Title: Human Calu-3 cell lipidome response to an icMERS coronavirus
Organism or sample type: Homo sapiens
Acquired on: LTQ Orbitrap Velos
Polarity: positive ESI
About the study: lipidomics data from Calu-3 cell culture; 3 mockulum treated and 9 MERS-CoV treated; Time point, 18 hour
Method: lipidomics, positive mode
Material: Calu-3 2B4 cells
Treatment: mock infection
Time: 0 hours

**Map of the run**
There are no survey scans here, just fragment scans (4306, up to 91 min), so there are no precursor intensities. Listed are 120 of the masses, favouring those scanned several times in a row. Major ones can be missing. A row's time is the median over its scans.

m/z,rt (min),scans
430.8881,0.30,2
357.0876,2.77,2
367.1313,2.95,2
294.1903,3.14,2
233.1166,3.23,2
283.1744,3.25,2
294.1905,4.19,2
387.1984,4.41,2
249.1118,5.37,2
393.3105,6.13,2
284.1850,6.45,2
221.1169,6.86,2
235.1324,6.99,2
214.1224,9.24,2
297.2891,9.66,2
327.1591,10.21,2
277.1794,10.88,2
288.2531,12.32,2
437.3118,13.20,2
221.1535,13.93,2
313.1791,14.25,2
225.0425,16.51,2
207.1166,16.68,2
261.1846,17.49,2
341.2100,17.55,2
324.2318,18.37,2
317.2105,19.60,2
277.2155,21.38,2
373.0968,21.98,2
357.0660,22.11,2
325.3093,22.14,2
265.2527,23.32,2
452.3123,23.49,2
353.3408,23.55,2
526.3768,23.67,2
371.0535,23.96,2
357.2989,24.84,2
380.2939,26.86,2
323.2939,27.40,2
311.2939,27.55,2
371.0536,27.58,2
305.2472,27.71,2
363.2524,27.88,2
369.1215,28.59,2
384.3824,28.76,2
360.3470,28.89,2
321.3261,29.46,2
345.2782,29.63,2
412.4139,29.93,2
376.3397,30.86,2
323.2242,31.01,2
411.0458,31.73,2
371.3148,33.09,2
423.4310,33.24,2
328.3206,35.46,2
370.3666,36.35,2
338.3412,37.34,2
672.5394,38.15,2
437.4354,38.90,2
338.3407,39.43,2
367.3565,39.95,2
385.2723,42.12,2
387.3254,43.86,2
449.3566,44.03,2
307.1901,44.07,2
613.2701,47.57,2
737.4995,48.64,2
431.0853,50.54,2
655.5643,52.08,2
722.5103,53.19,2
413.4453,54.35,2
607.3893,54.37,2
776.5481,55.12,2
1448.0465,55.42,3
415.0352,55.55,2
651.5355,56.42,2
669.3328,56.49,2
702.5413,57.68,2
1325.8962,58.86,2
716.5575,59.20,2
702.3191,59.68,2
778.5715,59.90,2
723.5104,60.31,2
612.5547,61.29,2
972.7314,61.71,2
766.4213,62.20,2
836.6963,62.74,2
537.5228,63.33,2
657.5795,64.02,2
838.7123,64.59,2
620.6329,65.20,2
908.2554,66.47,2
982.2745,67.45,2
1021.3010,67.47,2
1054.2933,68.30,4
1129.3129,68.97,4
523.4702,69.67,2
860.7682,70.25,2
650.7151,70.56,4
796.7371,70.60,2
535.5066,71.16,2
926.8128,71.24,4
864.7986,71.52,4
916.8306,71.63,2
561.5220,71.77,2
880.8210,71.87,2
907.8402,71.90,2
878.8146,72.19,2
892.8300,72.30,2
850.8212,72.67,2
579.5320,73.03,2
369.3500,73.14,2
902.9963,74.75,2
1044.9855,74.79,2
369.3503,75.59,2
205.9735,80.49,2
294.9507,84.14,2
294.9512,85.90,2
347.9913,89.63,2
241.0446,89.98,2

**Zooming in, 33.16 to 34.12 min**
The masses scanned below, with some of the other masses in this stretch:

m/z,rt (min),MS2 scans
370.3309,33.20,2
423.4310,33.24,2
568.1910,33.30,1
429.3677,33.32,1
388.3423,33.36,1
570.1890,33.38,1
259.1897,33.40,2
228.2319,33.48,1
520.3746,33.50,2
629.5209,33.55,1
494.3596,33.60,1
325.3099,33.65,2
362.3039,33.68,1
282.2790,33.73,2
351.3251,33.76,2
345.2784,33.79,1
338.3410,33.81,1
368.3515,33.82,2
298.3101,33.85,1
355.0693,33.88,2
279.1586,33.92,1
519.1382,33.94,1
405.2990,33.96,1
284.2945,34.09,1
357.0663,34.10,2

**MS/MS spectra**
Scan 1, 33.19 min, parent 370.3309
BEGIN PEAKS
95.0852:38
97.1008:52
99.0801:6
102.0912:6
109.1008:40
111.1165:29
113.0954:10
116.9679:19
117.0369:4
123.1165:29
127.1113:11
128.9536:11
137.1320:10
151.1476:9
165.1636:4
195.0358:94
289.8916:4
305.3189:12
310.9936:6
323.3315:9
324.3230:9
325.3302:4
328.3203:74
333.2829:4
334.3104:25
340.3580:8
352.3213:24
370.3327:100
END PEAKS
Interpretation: Ion C22H44NO3+, likely [M+H]+ of C22H43NO3; structure open.
Fragment ions: 95.0852: C7H11+; 97.1008: C7H13+; 99.0801: C6H11O+; 102.0912: C5H12NO+; 109.1008: C8H13+; 111.1165: C8H15+; 113.0954: C7H13O+; 123.1165: C9H15+; 127.1113: C8H15O+; 137.1320: C10H17+; 151.1476: C11H19+; 165.1636: C12H21+; 328.3203: C20H42NO2+; 334.3104: C22H40NO+; 352.3213: C22H42NO2+; 370.3327: precursor
Structure candidates for C22H43NO3 [M+H]+, most likely first: 0.19 2-acetamidoicosanoic acid, CCCCCCCCCCCCCCCCCCC(NC(C)=O)C(=O)O; 0.81 none of these

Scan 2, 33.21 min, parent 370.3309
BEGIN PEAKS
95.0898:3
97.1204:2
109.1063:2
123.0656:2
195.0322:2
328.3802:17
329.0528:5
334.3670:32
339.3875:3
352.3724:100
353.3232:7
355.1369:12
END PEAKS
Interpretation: Composition C22H44NO3+; not identified further. This scan alone may not settle the call. Some main peaks are unassigned, so the spectrum may be mixed.

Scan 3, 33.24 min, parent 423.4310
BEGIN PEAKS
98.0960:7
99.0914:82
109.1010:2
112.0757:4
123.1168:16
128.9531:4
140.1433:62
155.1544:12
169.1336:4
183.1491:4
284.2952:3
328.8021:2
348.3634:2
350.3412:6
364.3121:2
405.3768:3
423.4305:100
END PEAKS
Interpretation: Tentatively N-(2,2,6,6-tetramethylpiperidin-4-yl)octadecanamide, CCCCCCCCCCCCCCCCCC(=O)NC1CC(C)(C)NC(C)(C)C1 or a related isomer (C27H54N2O, [M+H]+).
Fragment ions: 98.0960: C6H12N+; 99.0914: C5H11N2+; 112.0757: C6H10NO+; 123.1168: C9H15+; 140.1433: C9H18N+; 155.1544: C9H19N2+; 169.1336: C9H17N2O+; 183.1491: C10H19N2O+; 350.3412: C23H44NO+; 423.4305: precursor

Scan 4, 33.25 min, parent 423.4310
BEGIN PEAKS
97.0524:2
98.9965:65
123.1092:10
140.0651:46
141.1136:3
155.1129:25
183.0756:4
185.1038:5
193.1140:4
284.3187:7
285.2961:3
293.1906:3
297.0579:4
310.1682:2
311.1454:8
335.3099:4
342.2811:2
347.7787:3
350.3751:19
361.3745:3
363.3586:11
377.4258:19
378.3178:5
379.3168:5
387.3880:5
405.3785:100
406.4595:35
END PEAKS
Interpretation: Best ion formula, uncertain: C27H55N2O+. This scan alone may not settle the call. Some main peaks are unassigned, so the spectrum may be mixed.

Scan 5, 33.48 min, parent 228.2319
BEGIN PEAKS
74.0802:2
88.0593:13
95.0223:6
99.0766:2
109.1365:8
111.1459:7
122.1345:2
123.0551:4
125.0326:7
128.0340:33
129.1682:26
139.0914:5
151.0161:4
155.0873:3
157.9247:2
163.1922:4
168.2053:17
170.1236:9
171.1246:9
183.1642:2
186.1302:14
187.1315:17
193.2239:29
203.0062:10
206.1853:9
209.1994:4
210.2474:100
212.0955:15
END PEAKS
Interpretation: Best ion formula, uncertain: C14H30NO+. Some main peaks are unassigned, so the spectrum may be mixed.

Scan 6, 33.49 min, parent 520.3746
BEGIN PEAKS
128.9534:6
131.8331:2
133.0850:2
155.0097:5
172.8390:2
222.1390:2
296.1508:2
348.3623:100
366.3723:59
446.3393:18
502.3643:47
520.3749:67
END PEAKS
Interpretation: Probably LPC O-19:2, C27H54NO6P, as [M+H]+.
Fragment ions: 155.0097: C3H8O5P+; 348.3623: C24H46N+; 366.3723: C24H48NO+; 446.3393: C24H49NO4P+; 502.3643: C27H53NO5P+; 520.3749: precursor

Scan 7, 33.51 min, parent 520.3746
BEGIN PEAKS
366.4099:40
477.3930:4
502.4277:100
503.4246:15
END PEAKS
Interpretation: Composition C27H55NO6P+; not identified further. This scan alone may not settle the call. Some main peaks are unassigned, so the spectrum may be mixed.

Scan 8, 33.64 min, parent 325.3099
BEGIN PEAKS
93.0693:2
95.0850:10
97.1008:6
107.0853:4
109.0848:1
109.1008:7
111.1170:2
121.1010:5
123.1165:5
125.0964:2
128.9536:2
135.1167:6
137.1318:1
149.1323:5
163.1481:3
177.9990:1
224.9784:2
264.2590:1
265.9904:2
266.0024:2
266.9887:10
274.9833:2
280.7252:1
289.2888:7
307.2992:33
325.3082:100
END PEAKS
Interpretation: Ion C21H41O2+, likely [M+H]+ of C21H40O2; structure open. Class: Fatty Acyls.
Fragment ions: 93.0693: C7H9+; 95.0850: C7H11+; 97.1008: C7H13+; 107.0853: C8H11+; 109.1008: C8H13+; 111.1170: C8H15+; 121.1010: C9H13+; 123.1165: C9H15+; 125.0964: C8H13O+; 135.1167: C10H15+; 137.1318: C10H17+; 149.1323: C11H17+; 163.1481: C12H19+; 289.2888: C21H37+; 307.2992: C21H39O+; 325.3082: precursor

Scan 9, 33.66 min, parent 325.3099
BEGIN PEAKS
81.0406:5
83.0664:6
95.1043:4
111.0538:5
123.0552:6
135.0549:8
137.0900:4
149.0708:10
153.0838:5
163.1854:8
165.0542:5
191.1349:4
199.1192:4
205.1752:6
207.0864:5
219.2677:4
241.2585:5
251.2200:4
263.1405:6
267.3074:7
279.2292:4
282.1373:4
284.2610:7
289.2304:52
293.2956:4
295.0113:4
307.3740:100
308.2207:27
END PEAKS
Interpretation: Composition C21H41O2+; not identified further. This scan alone may not settle the call.

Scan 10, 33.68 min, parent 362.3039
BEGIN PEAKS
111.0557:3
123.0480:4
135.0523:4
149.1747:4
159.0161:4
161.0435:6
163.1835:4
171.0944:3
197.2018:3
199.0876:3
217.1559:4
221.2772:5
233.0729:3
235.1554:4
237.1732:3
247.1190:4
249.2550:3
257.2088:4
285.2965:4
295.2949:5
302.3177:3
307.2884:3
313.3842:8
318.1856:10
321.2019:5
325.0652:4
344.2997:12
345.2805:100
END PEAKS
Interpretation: Best ion formula, uncertain: C23H40NO2+.

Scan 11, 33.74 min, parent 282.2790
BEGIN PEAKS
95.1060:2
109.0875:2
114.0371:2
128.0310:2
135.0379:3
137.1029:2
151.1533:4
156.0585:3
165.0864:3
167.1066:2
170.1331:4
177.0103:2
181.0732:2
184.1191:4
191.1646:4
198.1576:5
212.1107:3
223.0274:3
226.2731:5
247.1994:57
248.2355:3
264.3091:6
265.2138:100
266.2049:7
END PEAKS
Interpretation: Best ion formula, uncertain: C18H36NO+. This scan alone may not settle the call. Some main peaks are unassigned, so the spectrum may be mixed.

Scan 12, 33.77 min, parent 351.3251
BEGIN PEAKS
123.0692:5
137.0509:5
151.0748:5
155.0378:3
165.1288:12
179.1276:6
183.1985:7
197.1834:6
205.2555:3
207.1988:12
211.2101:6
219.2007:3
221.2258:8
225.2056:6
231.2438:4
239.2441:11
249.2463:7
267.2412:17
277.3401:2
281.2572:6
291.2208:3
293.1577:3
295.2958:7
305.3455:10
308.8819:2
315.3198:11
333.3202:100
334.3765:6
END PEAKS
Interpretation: Composition C23H43O2+; not identified further. This scan alone may not settle the call. Some main peaks are unassigned, so the spectrum may be mixed.

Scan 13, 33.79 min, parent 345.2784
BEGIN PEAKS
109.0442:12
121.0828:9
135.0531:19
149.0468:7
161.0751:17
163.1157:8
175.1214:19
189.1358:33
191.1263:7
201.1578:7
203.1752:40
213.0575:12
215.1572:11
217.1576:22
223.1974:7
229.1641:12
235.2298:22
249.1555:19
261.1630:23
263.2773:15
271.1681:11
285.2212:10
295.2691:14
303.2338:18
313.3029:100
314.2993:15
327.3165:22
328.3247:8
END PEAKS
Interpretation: Composition C23H37O2+; not identified further. This scan alone may not settle the call.

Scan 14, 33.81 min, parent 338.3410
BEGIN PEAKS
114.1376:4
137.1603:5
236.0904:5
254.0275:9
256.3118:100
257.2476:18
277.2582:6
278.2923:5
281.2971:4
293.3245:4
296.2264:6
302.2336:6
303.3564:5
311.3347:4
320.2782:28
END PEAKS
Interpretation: Composition C22H44NO+; not identified further. This scan alone may not settle the call.

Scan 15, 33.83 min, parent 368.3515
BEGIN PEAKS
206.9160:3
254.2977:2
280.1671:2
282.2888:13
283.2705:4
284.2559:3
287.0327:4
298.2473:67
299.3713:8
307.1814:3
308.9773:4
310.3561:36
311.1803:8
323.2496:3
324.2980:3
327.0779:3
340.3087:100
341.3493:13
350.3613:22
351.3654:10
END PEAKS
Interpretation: Composition C23H46NO2+; not identified further. This scan alone may not settle the call. Some main peaks are unassigned, so the spectrum may be mixed.

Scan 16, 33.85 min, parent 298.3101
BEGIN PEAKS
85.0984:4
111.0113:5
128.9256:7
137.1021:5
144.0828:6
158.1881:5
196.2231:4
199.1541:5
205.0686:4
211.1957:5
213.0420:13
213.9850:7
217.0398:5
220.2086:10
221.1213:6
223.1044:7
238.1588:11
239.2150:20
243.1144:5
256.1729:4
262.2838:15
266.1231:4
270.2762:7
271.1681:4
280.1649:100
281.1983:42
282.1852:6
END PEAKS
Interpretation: Best ion formula, uncertain: C19H40NO+.

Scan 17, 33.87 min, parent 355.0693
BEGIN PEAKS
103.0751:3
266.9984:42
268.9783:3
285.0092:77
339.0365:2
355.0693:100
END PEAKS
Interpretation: Likely siloxane background ion.

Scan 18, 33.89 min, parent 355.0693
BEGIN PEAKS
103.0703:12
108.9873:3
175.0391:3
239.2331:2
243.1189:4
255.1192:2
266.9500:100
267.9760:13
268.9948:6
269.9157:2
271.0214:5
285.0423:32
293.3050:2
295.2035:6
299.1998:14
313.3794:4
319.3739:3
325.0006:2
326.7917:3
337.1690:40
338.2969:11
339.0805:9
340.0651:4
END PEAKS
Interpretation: Likely siloxane background ion. This scan alone may not settle the call.

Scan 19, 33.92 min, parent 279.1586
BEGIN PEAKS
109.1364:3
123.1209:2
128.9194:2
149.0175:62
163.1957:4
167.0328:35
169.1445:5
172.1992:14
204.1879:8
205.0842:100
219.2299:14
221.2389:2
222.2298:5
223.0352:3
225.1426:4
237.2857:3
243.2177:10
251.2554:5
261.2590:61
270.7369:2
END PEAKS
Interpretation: Best ion formula, uncertain: C16H23O4+.

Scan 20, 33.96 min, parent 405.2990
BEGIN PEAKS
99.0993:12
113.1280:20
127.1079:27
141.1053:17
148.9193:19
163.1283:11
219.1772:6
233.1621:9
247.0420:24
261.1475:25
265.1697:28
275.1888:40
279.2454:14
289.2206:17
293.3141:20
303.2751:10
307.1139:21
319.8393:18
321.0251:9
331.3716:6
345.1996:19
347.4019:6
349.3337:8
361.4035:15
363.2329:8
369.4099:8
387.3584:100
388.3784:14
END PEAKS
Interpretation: Best ion formula, uncertain: C25H41O4+. This scan alone may not settle the call. Some main peaks are unassigned, so the spectrum may be mixed.

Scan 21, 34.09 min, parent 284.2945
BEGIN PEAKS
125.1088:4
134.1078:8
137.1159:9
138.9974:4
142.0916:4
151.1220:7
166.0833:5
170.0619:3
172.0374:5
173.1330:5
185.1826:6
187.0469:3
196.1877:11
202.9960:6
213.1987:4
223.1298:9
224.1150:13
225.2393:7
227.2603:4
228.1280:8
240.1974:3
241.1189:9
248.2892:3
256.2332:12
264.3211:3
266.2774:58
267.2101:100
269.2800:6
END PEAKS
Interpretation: Best ion formula, uncertain: C18H38NO+.

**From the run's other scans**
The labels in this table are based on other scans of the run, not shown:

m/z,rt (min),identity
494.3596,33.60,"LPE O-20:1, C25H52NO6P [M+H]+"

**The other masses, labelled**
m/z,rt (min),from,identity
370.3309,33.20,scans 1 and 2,probably C22H43NO3 [M+H]+
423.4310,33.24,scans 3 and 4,"tentatively N-(2,2,6,6-tetramethylpiperidin-4-yl)octadecanamide or an isomer, C27H54N2O [M+H]+, usually a lab contaminant"
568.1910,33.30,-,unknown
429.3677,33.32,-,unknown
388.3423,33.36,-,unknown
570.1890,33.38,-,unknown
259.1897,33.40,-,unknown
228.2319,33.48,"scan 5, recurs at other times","tentatively C14H30NO+ (the spectrum may be mixed) (perhaps background, or a peak's tail)"
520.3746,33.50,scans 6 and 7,"likely LPC O-19:2, C27H54NO6P [M+H]+"
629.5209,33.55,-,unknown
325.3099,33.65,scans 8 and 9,probably C21H40O2 [M+H]+
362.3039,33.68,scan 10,tentatively C23H40NO2+
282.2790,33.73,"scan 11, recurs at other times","tentatively C18H36NO+ (the spectrum may be mixed) (perhaps background, or a peak's tail)"
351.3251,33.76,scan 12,probably C23H43O2+ (the spectrum may be mixed)
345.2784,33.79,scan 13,probably C23H37O2+
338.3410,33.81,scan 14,probably C22H44NO+
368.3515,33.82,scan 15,probably C23H46NO2+ (the spectrum may be mixed)
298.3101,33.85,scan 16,tentatively C19H40NO+
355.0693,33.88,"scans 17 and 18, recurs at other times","probably a siloxane background ion (perhaps background, or a peak's tail)"
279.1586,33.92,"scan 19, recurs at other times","tentatively C16H23O4+ (perhaps background, or a peak's tail)"
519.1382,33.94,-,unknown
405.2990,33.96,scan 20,tentatively C25H41O4+ (the spectrum may be mixed)
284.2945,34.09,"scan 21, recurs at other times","tentatively C18H38NO+ (perhaps background, or a peak's tail)"
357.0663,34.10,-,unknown